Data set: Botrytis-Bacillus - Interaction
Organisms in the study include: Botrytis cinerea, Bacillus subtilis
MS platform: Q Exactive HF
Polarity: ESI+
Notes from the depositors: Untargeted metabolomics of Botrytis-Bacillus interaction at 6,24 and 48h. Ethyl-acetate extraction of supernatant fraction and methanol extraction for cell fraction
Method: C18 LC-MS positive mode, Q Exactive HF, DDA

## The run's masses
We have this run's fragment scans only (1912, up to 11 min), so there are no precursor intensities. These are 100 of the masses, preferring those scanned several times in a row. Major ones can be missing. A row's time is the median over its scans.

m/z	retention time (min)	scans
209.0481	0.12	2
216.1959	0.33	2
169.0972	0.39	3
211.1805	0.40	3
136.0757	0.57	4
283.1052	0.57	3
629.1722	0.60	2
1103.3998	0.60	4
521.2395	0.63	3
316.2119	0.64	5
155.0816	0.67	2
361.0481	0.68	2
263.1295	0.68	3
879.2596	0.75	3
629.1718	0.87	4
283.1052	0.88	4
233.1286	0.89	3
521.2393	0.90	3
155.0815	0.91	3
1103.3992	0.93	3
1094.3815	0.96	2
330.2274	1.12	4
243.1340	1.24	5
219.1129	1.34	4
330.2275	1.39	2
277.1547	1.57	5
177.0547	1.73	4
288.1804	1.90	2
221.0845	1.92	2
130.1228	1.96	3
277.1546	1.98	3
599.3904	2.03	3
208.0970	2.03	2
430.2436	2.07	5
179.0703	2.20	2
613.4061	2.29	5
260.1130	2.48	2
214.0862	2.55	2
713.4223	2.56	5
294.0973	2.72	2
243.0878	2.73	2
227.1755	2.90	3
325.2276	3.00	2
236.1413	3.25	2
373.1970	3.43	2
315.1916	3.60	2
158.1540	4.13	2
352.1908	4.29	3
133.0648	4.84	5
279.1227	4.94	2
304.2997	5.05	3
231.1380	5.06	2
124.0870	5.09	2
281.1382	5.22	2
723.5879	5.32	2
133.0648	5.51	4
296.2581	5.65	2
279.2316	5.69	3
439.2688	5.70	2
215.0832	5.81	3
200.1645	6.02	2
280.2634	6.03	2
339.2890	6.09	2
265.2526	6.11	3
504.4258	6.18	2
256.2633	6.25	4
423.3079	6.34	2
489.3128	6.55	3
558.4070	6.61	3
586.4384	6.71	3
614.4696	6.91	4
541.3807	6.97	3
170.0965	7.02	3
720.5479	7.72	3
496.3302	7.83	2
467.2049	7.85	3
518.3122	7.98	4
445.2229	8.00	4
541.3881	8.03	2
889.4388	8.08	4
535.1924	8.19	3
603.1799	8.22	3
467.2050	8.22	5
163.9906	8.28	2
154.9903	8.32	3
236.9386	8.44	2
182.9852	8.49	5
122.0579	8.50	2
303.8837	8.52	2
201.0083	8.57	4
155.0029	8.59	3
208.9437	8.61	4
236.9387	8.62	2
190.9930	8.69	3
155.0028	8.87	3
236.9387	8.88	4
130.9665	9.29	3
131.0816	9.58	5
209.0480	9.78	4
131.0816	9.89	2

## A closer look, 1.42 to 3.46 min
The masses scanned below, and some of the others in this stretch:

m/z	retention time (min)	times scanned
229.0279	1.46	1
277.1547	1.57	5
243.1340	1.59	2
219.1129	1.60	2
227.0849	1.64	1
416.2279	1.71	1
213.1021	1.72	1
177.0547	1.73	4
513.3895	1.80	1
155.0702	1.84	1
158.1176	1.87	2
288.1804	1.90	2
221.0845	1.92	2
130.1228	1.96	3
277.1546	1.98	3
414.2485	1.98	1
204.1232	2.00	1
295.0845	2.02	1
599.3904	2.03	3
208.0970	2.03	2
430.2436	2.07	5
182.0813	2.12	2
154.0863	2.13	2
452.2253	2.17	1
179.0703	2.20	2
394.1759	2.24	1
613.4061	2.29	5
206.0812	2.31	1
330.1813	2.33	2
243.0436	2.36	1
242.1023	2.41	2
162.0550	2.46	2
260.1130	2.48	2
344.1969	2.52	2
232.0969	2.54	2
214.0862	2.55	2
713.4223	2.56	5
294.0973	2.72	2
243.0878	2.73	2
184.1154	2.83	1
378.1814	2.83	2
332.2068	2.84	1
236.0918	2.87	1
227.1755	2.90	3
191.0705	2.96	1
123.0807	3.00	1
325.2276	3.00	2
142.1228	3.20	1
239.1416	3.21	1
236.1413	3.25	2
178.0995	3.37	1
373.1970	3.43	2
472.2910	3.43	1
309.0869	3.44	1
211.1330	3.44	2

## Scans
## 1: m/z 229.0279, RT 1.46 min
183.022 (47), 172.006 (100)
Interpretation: Ion C8H9N2O4S+, likely [M+H]+ of C8H8N2O4S; structure open.
Peak formulas, by exact mass:
183.022 = C7H7N2O2S+ (CH2O2 lost)
172.006 = C6H6NO3S+ (C2H3NO lost)
Candidates for C8H8N2O4S [M+H]+, with the chance of each:
CC(=O)c1nc(C(=O)NCC(=O)O)cs1 (in silico), p=0.23
not listed, p=0.77

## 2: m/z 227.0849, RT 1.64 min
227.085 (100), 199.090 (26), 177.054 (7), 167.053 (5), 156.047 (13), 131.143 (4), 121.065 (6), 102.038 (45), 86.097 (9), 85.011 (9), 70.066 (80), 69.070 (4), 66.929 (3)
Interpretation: Ion C10H15N2O2S+, likely [M+H]+ of C10H14N2O2S; structure open. Likely class: Carboxylic acids and derivatives.
Peak formulas, by exact mass:
227.085 = precursor
199.090 = C9H15N2OS+ (CO lost)
167.053 = C9H11OS+ (CH4N2O lost)
156.047 = C7H10NOS+ (C3H5NO lost)
121.065 = C8H9O+ (C2H6N2OS lost)
102.038 = C4H8NS+ (C6H7NO2 lost)
86.097 = C5H12N+ (C5H3NO2S lost)
85.011 = C4H5S+ (C6H10N2O2 lost)
70.066 = C4H8N+ (C6H7NO2S lost)
69.070 = C5H9+ (C5H6N2O2S lost)
Candidates for C10H14N2O2S [M+H]+, with the chance of each:
5-sulfanyl-1,7-diazatricyclo[7.3.0.03,7]dodecane-2,8-dione, O=C1C2CC(S)CN2C(=O)C2CCCN12, p=0.11
O=C1C2CSCCN2C(=O)C2CCCN12 (in silico), p=0.08
CC1SCC2C(=O)N3CCCC3C(=O)N12 (in silico), p=0.04
not listed, p=0.77

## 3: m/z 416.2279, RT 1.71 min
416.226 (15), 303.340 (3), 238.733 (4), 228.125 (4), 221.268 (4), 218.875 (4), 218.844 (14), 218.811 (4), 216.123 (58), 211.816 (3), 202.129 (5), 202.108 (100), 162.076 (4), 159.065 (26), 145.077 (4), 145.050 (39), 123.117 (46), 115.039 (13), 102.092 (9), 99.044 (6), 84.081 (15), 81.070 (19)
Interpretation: Ion C20H34NO8+, likely [M+H]+ of C20H33NO8; structure open.
Peak formulas, by exact mass:
416.226 = precursor
216.123 = C10H18NO4+
202.108 = C9H16NO4+
159.065 = C7H11O4+
145.050 = C6H9O4+
123.117 = C9H15+
115.039 = C5H7O3+
102.092 = C5H12NO+
99.044 = C5H7O2+
84.081 = C5H10N+
81.070 = C6H9+

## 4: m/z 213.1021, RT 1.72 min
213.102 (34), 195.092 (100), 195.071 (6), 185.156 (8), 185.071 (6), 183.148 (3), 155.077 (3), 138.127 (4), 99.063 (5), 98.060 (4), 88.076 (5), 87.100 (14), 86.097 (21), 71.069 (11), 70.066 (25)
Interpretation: Ion C13H13N2O+, likely [M+H]+ of C13H12N2O; structure open.
Peak formulas, by exact mass:
213.102 = precursor
195.092 = C13H11N2+ (H2O lost)
185.071 = C11H9N2O+ (C2H4 lost)
70.066 = C4H8N+ (C9H5NO lost)
Candidates for C13H12N2O [M+H]+, with the chance of each:
Cordysinin C, CC(O)c1nccc2c1[nH]c1ccccc12, p=0.16
2-(9H-beta-Carbolin-1-yl)ethanol, OCCc1nccc2c1[nH]c1ccccc12, p=0.05
1-(9H-pyrido[3,4-b]indol-3-yl)ethanol, CC(O)c1cc2c(cn1)[nH]c1ccccc12, p=0.03
not listed, p=0.76

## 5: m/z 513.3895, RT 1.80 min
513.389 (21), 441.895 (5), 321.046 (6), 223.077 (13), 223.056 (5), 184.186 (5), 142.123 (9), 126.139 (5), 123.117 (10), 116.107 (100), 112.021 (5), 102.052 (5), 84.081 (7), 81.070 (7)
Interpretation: Ion C28H53N2O6+, likely [M+H]+ of C28H52N2O6; structure open.
Peak formulas, by exact mass:
513.389 = precursor
142.123 = C8H16NO+
123.117 = C9H15+
116.107 = C6H14NO+
84.081 = C5H10N+
81.070 = C6H9+
Candidates for C28H52N2O6 [M+H]+, with the chance of each:
CCCON1C(C)(C)CC(OC(=O)CCC(=O)OC2CC(C)(C)N(OCCC)C(C)(C)C2)CC1(C)C, p=0.12
CC(C)ON1C(C)(C)CC(OC(=O)CCC(=O)OC2CC(C)(C)N(OC(C)C)C(C)(C)C2)CC1(C)C, p=0.11
COCCN1C(C)(C)CC(OC(=O)CCC(=O)OC2CC(C)(C)N(CCOC)C(C)(C)C2)CC1(C)C (in silico), p=0.07
not listed, p=0.70

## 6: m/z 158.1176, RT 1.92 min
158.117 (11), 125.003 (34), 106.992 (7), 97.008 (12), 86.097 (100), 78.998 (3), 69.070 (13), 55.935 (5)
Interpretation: Ion formula C8H16NO2+; adduct and structure open. Possibly formed in the source.
Peak formulas, by exact mass:
158.117 = precursor
86.097 = C5H12N+ (C3H4O2 lost)
69.070 = C5H9+ (C3H7NO2 lost)

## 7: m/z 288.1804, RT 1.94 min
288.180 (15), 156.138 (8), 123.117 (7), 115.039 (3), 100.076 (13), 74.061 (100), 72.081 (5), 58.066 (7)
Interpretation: Ion C14H26NO5+, likely [M+H]+ of C14H25NO5; structure open.
Peak formulas, by exact mass:
288.180 = precursor
156.138 = C9H18NO+ (C5H8O4 lost)
123.117 = C9H15+ (C5H11NO5 lost)
100.076 = C5H10NO+ (C9H16O4 lost)
74.061 = C3H8NO+
72.081 = C4H10N+
58.066 = C3H8N+
Candidates for C14H25NO5 [M+H]+, with the chance of each:
COC(=O)CCC(=O)OC1CC(C)(C)N(O)C(C)(C)C1, p=0.16
CC1(C)CC(OC(=O)CCCC(=O)O)CC(C)(C)N1O (in silico), p=0.11
CC(CC(=O)O)C(=O)OC1CC(C)(C)N(O)C(C)(C)C1, p=0.04
not listed, p=0.69

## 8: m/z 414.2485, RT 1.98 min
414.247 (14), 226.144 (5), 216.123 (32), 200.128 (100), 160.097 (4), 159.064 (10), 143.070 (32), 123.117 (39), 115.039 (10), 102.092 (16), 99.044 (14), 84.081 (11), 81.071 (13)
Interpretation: Best ion formula, uncertain: C21H36NO7+.
Peak formulas, by exact mass:
414.247 = precursor
226.144 = C12H20NO3+ (C9H16O4 lost)
216.123 = C10H18NO4+ (C11H18O3 lost)
200.128 = C10H18NO3+
160.097 = C7H14NO3+
143.070 = C7H11O3+
123.117 = C9H15+
115.039 = C5H7O3+
102.092 = C5H12NO+
99.044 = C5H7O2+
84.081 = C5H10N+
81.071 = C6H9+

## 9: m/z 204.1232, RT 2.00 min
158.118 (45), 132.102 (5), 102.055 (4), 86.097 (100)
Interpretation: Ion formula C9H18NO4+; adduct and structure open. Likely class: Carboxylic acids and derivatives.
Peak formulas, by exact mass:
158.118 = C8H16NO2+ (CH2O2 lost)
132.102 = C6H14NO2+ (C3H4O2 lost)
86.097 = C5H12N+ (C4H6O4 lost)

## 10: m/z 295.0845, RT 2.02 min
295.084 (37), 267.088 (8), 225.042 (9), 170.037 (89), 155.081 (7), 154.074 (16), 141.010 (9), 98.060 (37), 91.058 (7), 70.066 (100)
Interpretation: Ion C14H16ClN2O3+, likely [M+H]+ of C14H15ClN2O3; structure open.
Peak formulas, by exact mass:
295.084 = precursor
170.037 = C8H9ClNO+ (C6H7NO2 lost)
155.081 = C7H11N2O2+ (C7H5ClO lost)
154.074 = C7H10N2O2+•
141.010 = C7H6ClO+ (C7H10N2O2 lost)
98.060 = C5H8NO+ (C9H8ClNO2 lost)
70.066 = C4H8N+
Candidates for C14H15ClN2O3 [M+H]+, with the chance of each:
Cyclo(Pro-3-chloro-Tyr), O=C1NC(Cc2ccc(O)c(Cl)c2)C(=O)N2CCCC12, p=0.49
not listed, p=0.51

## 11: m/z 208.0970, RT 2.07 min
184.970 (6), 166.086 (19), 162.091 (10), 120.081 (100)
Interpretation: C11H13NO3, seen as [M+H]+; assigned to N-acetylphenylalanine, CC(=O)NC(Cc1ccccc1)C(=O)O. Likely class: Carboxylic acids and derivatives.
Peak formulas, by exact mass:
166.086 = C9H12NO2+ (C2H2O lost)
162.091 = C10H12NO+ (CH2O2 lost)
120.081 = C8H10N+ phenylalanine immonium
Candidates for C11H13NO3 [M+H]+, with the chance of each:
N-acetylphenylalanine, CC(=O)NC(Cc1ccccc1)C(=O)O, p=0.91
not listed, p=0.09

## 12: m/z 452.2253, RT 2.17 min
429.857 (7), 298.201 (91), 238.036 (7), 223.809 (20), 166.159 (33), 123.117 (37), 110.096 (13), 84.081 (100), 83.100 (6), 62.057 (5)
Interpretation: [M+Na]+ of C21H35NO8; a weak lead is COC(=O)CCC(=O)OCCN1C(C)(C)CC(OC(=O)CCC(=O)OC)CC1(C)C or something close to it.
Peak formulas, by exact mass:
298.201 = C16H28NO4+ (C5H7NaO4 lost)
238.036 = C10H8NO6+
166.159 = C11H20N+
123.117 = C9H15+
110.096 = C7H12N+
84.081 = C5H10N+
Candidates for C21H35NO8 [M+Na]+, with the chance of each:
COC(=O)CCC(=O)OCCN1C(C)(C)CC(OC(=O)CCC(=O)OC)CC1(C)C, p=0.32
not listed, p=0.68

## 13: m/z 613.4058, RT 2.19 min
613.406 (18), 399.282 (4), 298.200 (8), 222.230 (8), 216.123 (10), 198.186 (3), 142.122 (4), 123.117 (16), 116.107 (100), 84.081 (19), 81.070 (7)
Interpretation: Ion C32H57N2O9+, likely [M+H]+ of C32H56N2O9; structure open.
Peak formulas, by exact mass:
613.406 = precursor
216.123 = C10H18NO4+
142.122 = C8H16NO+
123.117 = C9H15+
116.107 = C6H14NO+
84.081 = C5H10N+
81.070 = C6H9+

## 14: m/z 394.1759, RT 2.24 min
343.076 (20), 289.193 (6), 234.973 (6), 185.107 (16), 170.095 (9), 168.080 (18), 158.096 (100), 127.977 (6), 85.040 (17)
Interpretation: Small ions: 158.096 C11H12N+, 85.040 C3H5N2O+.

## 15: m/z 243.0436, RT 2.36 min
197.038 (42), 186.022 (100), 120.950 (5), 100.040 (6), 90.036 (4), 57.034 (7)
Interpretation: Best ion formula, uncertain: C9H11N2O4S+.
Peak formulas, by exact mass:
197.038 = C8H9N2O2S+ (CH2O2 lost)
186.022 = C7H8NO3S+ (C2H3NO lost)
100.040 = C4H6NO2+ (C5H5NO2S lost)
57.034 = C3H5O+ (C6H6N2O3S lost)

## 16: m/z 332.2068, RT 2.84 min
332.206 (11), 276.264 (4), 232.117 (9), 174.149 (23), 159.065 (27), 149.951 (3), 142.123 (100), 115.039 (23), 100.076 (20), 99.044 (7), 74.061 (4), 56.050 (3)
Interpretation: Best ion formula, uncertain: C16H30NO6+.
Peak formulas, by exact mass:
332.206 = precursor
174.149 = C9H20NO2+ (C7H10O4 lost)
159.065 = C7H11O4+ (C9H19NO2 lost)
142.123 = C8H16NO+ (C8H14O5 lost)
115.039 = C5H7O3+
100.076 = C5H10NO+
99.044 = C5H7O2+

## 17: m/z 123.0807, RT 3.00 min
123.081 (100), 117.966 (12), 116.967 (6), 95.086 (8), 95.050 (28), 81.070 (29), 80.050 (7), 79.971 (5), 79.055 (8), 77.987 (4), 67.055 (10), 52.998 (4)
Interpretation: Ion C8H11O+, likely [M+H]+ of C8H10O; structure open.
Peak formulas, by exact mass:
123.081 = precursor
95.086 = C7H11+ (CO lost)
95.050 = C6H7O+ (C2H4 lost)
81.070 = C6H9+ (C2H2O lost)
79.055 = C6H7+ (C2H4O lost)
67.055 = C5H7+ (C3H4O lost)
Candidates for C8H10O [M+H]+, with the chance of each:
4-Ethylphenol, CCc1ccc(O)cc1, p=0.17
2-Ethylphenol, CCc1ccccc1O, p=0.05
3-Ethylphenol, CCc1cccc(O)c1, p=0.05
not listed, p=0.73

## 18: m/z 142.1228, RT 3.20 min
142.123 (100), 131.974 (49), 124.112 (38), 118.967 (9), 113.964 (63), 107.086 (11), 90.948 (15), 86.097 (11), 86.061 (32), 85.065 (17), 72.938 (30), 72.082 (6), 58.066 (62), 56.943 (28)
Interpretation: Best ion formula, uncertain: C8H16NO+. The call may need more than this one scan.

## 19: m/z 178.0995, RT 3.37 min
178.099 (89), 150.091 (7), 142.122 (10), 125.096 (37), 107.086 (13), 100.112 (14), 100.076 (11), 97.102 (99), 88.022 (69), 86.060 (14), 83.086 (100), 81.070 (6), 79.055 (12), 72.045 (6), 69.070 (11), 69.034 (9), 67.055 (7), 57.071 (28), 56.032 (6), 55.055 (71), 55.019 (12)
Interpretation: Ion C8H17ClNO+, likely [M+H]+ of C8H16ClNO; structure open.
Peak formulas, by exact mass:
178.099 = precursor
142.122 = C8H16NO+ (HCl lost)
100.112 = C6H14N+ (C2H3ClO lost)
100.076 = C5H10NO+ (C3H7Cl lost)
97.102 = C7H13+ (CH4ClNO lost)
86.060 = C4H8NO+ (C4H9Cl lost)
83.086 = C6H11+ (C2H6ClNO lost)
81.070 = C6H9+
79.055 = C6H7+
72.045 = C3H6NO+ (C5H11Cl lost)
69.070 = C5H9+ (C3H8ClNO lost)
69.034 = C4H5O+
67.055 = C5H7+
57.071 = C4H9+ (C4H8ClNO lost)
55.055 = C4H7+ (C4H10ClNO lost)
55.019 = C3H3O+
Candidates for C8H16ClNO [M+H]+, with the chance of each:
8-chlorooctanamide, NC(=O)CCCCCCCCl, p=0.34
3-chlorooctanamide, CCCCCC(Cl)CC(N)=O, p=0.06
not listed, p=0.60

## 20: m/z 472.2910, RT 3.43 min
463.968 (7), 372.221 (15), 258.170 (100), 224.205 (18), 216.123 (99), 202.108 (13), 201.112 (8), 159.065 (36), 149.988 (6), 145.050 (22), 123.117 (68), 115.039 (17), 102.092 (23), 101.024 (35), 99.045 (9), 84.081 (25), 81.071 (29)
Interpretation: Formula candidates: C24H42NO8+, score 0.78. Assuming C24H42NO8+: assigned product ions: 258.170 C13H24NO4+, 216.123 C10H18NO4+, 202.108 C9H16NO4+, 201.112 C10H17O4+, 159.065 C7H11O4+, 145.050 C6H9O4+, 123.117 C9H15+, 115.039 C5H7O3+, 101.024 C4H5O3+, 99.045 C5H7O2+, 81.071 C6H9+.

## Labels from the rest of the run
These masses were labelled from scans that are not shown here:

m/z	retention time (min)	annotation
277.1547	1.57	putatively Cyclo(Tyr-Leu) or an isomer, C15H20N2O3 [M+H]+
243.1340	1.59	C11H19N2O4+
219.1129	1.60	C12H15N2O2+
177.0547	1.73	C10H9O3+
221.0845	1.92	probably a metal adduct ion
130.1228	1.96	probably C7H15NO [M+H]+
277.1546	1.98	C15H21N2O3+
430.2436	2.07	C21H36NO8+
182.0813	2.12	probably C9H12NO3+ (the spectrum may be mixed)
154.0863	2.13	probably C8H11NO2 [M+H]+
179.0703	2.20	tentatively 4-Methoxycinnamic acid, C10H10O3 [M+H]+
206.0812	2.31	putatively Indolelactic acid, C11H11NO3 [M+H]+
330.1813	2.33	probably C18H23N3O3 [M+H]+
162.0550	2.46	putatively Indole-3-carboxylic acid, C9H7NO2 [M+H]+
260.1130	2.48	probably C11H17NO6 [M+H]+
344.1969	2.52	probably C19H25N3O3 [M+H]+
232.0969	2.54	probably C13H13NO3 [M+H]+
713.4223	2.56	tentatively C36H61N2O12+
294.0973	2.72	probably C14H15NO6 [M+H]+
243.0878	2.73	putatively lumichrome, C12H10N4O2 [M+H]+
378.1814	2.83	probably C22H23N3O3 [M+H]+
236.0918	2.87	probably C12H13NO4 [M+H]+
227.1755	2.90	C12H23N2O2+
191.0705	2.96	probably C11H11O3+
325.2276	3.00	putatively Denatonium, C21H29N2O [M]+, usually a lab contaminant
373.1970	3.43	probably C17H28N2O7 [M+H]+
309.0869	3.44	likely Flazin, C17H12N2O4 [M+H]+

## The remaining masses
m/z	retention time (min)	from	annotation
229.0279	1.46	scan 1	probably C8H8N2O4S [M+H]+
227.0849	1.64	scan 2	probably C10H14N2O2S [M+H]+
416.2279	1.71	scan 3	probably C20H33NO8 [M+H]+
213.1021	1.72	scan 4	probably C13H12N2O [M+H]+
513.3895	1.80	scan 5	probably C28H52N2O6 [M+H]+
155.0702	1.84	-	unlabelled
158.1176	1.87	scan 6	probably C8H16NO2+
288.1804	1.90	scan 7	probably C14H25NO5 [M+H]+
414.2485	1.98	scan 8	tentatively C21H36NO7+
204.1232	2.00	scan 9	C9H18NO4+
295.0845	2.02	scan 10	probably C14H15ClN2O3 [M+H]+
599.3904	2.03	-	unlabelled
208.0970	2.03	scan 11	N-acetylphenylalanine, C11H13NO3 [M+H]+
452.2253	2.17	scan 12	tentatively COC(=O)CCC(=O)OCCN1C(C)(C)CC(OC(=O)CCC(=O)OC)CC1(C)C or an isomer, C21H35NO8 [M+Na]+, usually a lab contaminant
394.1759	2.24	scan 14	unlabelled
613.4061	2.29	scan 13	probably C32H56N2O9 [M+H]+
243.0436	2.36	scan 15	tentatively C9H11N2O4S+
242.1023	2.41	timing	probably [M+H-H2O]+ of the molecule that gives 260.1130 (C11H17NO6)
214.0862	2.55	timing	probably [M+H-H2O]+ of the molecule that gives 232.0969 (C13H13NO3)
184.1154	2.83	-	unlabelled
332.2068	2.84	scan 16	tentatively C16H30NO6+
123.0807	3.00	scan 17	probably C8H10O [M+H]+
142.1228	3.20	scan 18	tentatively C8H16NO+
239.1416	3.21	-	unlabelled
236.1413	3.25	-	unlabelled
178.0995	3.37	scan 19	probably C8H16ClNO [M+H]+
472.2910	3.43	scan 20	unlabelled
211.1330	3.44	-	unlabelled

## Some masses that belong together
- At 2.48 min, 2 masses probably come from one molecule, C11H17NO6: 260.1130 [M+H]+ and 242.1023 [M+H-H2O]+.
- At 2.54 min, 2 masses probably come from one molecule, C13H13NO3: 232.0969 [M+H]+ and 214.0862 [M+H-H2O]+.